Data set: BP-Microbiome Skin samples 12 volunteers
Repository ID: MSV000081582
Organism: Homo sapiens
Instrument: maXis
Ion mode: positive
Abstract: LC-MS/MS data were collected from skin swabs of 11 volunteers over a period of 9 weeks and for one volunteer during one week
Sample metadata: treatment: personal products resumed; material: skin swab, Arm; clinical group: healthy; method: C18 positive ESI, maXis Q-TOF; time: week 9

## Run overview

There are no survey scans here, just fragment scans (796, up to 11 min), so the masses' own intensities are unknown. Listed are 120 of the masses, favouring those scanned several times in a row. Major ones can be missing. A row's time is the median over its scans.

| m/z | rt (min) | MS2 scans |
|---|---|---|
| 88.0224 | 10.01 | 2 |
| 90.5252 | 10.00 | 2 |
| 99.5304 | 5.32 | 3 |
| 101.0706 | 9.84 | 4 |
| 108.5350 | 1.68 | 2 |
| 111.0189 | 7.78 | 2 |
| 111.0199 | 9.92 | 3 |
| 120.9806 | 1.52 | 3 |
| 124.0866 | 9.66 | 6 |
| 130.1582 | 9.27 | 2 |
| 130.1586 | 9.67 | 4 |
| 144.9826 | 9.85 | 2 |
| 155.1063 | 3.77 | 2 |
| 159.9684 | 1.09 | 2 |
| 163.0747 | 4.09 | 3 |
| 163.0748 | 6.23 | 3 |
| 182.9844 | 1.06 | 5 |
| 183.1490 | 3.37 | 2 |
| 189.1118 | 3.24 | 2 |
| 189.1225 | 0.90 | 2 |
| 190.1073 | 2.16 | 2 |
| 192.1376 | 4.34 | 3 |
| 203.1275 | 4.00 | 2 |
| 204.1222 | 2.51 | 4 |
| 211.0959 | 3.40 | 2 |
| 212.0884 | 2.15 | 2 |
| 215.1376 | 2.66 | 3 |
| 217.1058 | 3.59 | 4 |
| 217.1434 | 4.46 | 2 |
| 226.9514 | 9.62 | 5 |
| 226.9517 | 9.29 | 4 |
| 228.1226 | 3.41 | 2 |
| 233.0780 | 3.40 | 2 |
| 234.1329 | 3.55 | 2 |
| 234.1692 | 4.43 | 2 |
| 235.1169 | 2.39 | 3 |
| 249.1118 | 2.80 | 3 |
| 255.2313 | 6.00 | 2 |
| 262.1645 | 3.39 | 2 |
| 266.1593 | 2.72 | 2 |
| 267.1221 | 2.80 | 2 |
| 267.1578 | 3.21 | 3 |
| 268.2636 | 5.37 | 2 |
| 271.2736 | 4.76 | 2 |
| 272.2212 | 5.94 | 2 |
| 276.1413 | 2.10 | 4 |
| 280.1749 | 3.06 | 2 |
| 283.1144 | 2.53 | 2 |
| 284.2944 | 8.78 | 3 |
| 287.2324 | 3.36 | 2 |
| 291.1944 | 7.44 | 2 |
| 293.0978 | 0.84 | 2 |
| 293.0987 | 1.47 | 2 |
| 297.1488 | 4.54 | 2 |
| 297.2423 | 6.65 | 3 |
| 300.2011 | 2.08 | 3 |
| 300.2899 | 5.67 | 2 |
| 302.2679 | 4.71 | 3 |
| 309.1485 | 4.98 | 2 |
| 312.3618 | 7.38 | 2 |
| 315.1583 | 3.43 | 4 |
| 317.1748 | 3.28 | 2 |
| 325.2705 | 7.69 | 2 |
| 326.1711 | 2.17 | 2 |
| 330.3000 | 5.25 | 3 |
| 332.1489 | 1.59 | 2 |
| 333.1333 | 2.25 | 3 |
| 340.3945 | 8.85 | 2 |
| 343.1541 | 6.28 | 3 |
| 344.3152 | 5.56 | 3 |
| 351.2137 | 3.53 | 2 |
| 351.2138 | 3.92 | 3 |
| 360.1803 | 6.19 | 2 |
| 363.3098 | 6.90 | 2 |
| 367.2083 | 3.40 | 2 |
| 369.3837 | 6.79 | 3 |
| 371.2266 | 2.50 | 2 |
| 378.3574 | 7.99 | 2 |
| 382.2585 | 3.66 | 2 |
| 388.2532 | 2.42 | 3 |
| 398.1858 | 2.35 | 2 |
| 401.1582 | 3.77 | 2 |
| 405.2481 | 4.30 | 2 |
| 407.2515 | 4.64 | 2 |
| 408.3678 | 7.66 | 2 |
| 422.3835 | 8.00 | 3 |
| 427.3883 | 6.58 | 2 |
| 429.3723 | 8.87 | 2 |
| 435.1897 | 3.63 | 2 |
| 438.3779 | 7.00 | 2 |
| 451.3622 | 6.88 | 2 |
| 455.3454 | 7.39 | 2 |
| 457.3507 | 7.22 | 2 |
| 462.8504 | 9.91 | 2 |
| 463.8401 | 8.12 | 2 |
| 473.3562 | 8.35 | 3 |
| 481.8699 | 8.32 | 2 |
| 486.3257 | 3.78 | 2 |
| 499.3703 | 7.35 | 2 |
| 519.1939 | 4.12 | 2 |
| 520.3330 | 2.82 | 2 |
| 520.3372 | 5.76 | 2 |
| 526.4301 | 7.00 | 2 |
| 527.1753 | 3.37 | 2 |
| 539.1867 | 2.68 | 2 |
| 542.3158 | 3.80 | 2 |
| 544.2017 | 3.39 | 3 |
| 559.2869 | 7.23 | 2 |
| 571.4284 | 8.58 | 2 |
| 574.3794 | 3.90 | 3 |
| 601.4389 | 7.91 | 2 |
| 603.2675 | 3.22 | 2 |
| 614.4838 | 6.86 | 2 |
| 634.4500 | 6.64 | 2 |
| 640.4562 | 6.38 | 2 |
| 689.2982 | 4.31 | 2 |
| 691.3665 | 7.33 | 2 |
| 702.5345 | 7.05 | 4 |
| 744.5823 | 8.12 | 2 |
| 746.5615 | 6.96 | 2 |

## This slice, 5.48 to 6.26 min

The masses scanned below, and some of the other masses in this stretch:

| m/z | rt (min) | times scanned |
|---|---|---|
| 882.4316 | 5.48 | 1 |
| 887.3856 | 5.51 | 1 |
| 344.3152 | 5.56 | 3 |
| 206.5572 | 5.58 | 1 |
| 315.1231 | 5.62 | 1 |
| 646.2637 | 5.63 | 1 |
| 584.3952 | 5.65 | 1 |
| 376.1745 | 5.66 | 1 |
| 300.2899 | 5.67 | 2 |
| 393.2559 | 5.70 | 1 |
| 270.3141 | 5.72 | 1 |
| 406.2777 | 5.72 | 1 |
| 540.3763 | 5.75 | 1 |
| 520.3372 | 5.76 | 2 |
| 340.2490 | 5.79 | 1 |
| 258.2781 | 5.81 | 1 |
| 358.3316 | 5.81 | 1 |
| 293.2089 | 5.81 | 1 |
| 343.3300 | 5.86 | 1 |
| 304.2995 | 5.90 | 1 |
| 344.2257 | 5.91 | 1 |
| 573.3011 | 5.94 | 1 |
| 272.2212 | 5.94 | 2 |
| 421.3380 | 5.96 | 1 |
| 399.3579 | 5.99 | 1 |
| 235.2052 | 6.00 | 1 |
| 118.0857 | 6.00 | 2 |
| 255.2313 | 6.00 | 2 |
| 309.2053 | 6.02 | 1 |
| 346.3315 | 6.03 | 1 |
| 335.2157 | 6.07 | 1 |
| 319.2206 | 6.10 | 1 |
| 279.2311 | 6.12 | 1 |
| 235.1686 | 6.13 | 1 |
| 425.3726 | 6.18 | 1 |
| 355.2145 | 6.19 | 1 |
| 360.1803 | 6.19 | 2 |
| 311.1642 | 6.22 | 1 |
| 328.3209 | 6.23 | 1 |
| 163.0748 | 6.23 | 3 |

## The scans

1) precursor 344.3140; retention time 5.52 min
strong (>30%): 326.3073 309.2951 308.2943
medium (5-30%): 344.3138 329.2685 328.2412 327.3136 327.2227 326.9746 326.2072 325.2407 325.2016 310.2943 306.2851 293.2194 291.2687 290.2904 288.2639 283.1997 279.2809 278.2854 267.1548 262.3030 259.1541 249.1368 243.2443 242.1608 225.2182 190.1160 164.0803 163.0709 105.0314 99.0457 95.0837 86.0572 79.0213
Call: Tentative composition C20H42NO3+. Much of the strong signal is not assigned to this ion.

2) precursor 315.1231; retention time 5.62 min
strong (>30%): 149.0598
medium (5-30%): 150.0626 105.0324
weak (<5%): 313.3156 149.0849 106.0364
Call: [M+H]+ of C18H18O5, probably Diethylene glycol dibenzoate, O=C(OCCOCCOC(=O)c1ccccc1)c1ccccc1. A better scan would help confirm this.
Peak assignments: 149.0598 C9H9O2+ (piece *CCOC(=O)c1ccccc1); 105.0324 C7H5O+ benzoyl
Possible structures for C18H18O5 [M+H]+ (probability): 0.87 Diethylene glycol dibenzoate, O=C(OCCOCCOC(=O)c1ccccc1)c1ccccc1; 0.13 not listed

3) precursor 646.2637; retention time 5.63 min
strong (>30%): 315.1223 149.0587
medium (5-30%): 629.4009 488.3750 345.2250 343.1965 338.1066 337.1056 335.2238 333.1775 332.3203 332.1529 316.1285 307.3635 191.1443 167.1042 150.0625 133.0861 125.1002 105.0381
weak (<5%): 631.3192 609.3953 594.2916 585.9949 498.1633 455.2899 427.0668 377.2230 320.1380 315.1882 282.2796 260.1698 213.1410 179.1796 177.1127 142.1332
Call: Appears at about the same time as scan 2, and the two masses fit one molecule, C18H18O5, as [M+H]+ there and [2M+NH4]+ here. [2M+NH4]+ of C18H18O5, probably Diethylene glycol dibenzoate, O=C(OCCOCCOC(=O)c1ccccc1)c1ccccc1. This ion alone may not settle the call.
Peak assignments: 377.2230 C29H29+; 337.1056 C20H17O5+; 332.1529 C11H26NO10+; 315.1223 C18H19O5+; 191.1443 C13H19O+; 179.1796 C13H23+; 149.0587 C9H9O2+ (piece *CCOC(=O)c1ccccc1)

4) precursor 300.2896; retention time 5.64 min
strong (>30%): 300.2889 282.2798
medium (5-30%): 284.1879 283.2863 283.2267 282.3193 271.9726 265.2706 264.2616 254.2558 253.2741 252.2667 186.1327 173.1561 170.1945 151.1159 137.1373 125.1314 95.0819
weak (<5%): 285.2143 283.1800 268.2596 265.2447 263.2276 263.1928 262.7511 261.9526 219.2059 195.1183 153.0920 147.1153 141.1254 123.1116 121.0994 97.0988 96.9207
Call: Likely formula C18H37NO2 ([M+H]+, ion C18H38NO2+).
Peak assignments: 300.2889 C18H38NO2+ precursor; 282.2798 C18H36NO+ (H2O lost); 252.2667 C17H34N+ (CH4O2 lost); 147.1153 C11H15+; 125.1314 C9H17+

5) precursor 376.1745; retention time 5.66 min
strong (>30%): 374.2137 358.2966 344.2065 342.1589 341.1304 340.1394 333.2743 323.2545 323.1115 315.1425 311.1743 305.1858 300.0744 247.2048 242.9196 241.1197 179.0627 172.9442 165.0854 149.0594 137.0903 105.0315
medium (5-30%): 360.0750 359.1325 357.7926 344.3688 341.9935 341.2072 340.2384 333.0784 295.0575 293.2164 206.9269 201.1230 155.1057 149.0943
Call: Tentative composition C20H26NO6+. A better scan would help confirm this. Much of the strong signal is not assigned to this ion.

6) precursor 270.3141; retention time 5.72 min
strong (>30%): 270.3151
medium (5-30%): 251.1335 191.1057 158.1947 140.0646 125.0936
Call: Tentative composition C18H40N+. A better scan would help confirm this. Much of the strong signal is not assigned to this ion.

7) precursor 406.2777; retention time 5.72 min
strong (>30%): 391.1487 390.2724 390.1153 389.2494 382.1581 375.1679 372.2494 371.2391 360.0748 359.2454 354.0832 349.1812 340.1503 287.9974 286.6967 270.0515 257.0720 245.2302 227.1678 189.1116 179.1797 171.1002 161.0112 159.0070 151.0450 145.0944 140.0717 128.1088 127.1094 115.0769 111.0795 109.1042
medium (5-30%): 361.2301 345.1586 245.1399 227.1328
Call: Composition C20H40NO7+; not identified further. A better scan would help confirm this. Much of the strong signal is not assigned to this ion.

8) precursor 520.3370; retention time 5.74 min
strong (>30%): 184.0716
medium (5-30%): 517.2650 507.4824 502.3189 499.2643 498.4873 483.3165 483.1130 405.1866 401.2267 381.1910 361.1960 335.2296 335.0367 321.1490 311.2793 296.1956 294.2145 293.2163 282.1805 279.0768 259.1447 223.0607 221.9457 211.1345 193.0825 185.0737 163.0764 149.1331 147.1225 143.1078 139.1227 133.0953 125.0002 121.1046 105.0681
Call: Composition C26H51NO7P+; not identified further. A better scan would help confirm this.

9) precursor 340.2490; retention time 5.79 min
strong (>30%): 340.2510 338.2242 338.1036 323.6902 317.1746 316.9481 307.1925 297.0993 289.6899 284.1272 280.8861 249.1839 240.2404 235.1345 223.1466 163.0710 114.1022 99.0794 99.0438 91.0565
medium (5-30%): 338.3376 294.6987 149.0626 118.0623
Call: Tentative composition C19H34NO4+. This ion alone may not settle the call. Much of the strong signal is not assigned to this ion.

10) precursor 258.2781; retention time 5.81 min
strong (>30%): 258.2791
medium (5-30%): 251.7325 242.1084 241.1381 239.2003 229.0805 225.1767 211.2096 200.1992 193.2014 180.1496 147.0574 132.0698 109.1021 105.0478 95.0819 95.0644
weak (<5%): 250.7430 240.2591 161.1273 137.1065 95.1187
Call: Composition C16H36NO+; not identified further. A better scan would help confirm this.

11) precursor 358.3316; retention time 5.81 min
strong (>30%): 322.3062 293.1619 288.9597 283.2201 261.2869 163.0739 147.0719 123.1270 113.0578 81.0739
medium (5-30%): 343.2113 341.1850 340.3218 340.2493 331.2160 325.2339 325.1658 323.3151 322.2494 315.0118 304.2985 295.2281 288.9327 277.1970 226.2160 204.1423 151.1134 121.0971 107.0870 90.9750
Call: Tentative composition C21H44NO3+. Much of the strong signal is not assigned to this ion.

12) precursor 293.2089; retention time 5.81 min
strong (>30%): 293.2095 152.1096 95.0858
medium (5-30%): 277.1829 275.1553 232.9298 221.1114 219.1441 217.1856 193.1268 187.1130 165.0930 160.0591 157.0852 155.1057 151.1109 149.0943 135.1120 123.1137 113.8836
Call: Tentative composition C16H30NaO3+. This ion alone may not settle the call.

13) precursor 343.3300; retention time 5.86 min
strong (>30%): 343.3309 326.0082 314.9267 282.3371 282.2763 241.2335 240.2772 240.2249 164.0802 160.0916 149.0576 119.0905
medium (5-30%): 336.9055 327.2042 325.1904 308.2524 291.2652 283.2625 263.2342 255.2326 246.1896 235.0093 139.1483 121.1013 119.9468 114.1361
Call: Tentative composition C20H43N2O2+. A better scan would help confirm this. Much of the strong signal is not assigned to this ion.

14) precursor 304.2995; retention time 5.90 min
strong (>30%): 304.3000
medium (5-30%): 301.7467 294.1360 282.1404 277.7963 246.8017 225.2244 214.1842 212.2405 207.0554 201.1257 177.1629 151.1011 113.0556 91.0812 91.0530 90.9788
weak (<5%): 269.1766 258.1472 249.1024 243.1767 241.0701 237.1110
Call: Tentative composition C21H38N+.

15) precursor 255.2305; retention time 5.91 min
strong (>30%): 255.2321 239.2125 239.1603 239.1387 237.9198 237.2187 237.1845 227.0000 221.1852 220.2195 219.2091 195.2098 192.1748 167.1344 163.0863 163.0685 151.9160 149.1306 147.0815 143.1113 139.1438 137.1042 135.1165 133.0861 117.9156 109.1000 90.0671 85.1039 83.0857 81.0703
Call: Tentative composition C16H31O2+. A better scan would help confirm this. Much of the strong signal is not assigned to this ion.

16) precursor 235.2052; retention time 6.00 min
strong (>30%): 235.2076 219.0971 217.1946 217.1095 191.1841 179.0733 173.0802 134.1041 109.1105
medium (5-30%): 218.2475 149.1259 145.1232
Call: Tentative composition C16H27O+. A better scan would help confirm this. Much of the strong signal is not assigned to this ion.

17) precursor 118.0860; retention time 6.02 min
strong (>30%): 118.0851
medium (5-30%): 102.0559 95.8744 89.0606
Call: Composition C5H12NO2+; not identified further.
Peak assignments: 118.0851 C5H12NO2+ precursor; 102.0559 C4H8NO2+ (CH4 lost); 89.0606 C4H9O2+ (CH3N lost)

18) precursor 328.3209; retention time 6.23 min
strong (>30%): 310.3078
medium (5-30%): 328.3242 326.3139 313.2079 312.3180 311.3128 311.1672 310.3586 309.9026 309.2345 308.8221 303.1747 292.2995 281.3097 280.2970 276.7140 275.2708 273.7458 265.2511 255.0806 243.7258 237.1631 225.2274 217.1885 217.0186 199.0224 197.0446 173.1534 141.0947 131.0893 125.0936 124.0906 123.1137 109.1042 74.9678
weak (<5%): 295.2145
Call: Composition C20H42NO2+; not identified further.
Peak assignments: 328.3242 C20H42NO2+ precursor; 310.3078 C20H40NO+ (H2O lost); 292.2995 C20H38N+ (2 H2O lost); 280.2970 C19H38N+ (CH4O2 lost); 275.2708 C20H35+ (2 H2O + NH3 lost); 265.2511 C18H33O+; 173.1534 C10H21O2+
Possible structures for C20H41NO2 [M+H]+ (probability): 0.10 N,N-Dimethylsphingosine, CCCCCCCCCCCCCC=CC(O)C(CO)N(C)C; 0.04 2-(methylamino)nonadec-4-ene-1,3-diol, CCCCCCCCCCCCCCC=CC(O)C(CO)NC; 0.86 not listed

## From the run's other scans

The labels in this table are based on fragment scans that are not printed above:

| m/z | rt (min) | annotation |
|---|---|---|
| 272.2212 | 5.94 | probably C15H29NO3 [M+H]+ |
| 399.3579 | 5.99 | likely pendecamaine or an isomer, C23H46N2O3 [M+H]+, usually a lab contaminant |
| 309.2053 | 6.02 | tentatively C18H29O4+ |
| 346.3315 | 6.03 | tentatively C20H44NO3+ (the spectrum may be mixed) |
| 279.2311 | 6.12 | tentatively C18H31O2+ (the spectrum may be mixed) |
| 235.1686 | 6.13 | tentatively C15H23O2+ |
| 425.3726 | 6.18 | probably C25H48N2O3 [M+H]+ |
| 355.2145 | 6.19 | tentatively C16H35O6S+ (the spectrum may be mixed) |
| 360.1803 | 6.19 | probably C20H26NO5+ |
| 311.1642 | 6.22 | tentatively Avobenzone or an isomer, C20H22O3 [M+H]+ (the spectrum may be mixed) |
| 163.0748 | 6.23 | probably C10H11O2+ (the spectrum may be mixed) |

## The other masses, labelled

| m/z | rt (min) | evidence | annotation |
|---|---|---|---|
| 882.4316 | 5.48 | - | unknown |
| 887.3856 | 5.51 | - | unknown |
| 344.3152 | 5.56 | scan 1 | tentatively C20H42NO3+ (the spectrum may be mixed) |
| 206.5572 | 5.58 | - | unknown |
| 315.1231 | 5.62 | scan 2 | likely Diethylene glycol dibenzoate, C18H18O5 [M+H]+, usually a lab contaminant |
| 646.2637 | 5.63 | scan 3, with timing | probably [2M+NH4]+ of the molecule that gives 315.1231 (likely Diethylene glycol dibenzoate), usually a lab contaminant |
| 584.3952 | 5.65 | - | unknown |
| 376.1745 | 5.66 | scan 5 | tentatively C20H26NO6+ (the spectrum may be mixed) |
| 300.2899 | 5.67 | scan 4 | probably C18H37NO2 [M+H]+ |
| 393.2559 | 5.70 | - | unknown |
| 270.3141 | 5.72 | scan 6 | tentatively C18H40N+ (the spectrum may be mixed) |
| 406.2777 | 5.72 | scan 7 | probably C20H40NO7+ (the spectrum may be mixed) |
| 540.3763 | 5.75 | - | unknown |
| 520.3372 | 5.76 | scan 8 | probably C26H51NO7P+ |
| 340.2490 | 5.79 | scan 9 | tentatively C19H34NO4+ (the spectrum may be mixed) |
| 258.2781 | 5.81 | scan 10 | probably C16H36NO+ |
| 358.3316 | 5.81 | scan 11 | tentatively C21H44NO3+ (the spectrum may be mixed) |
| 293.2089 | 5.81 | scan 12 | tentatively C16H30NaO3+ |
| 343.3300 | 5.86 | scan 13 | tentatively C20H43N2O2+ (the spectrum may be mixed) |
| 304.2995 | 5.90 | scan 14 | tentatively C21H38N+ |
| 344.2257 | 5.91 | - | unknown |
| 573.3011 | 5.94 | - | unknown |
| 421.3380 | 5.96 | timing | probably [M+Na]+ of the molecule that gives 399.3579 (likely pendecamaine or an isomer), usually a lab contaminant |
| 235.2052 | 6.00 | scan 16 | tentatively C16H27O+ (the spectrum may be mixed) |
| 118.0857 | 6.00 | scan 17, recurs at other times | C5H12NO2+ (perhaps background, or a peak's tail) |
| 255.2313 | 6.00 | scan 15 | tentatively C16H31O2+ (the spectrum may be mixed) |
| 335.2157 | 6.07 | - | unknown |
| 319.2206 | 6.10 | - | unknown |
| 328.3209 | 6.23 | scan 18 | C20H42NO2+ |

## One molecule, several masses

- At 5.62 min, 2 masses probably come from one molecule, likely Diethylene glycol dibenzoate (C18H18O5), usually a lab contaminant: 315.1231 [M+H]+ and 646.2637 [2M+NH4]+.
- At 5.99 min, 2 masses probably come from one molecule, likely pendecamaine or an isomer (C23H46N2O3), usually a lab contaminant: 399.3579 [M+H]+ and 421.3380 [M+Na]+.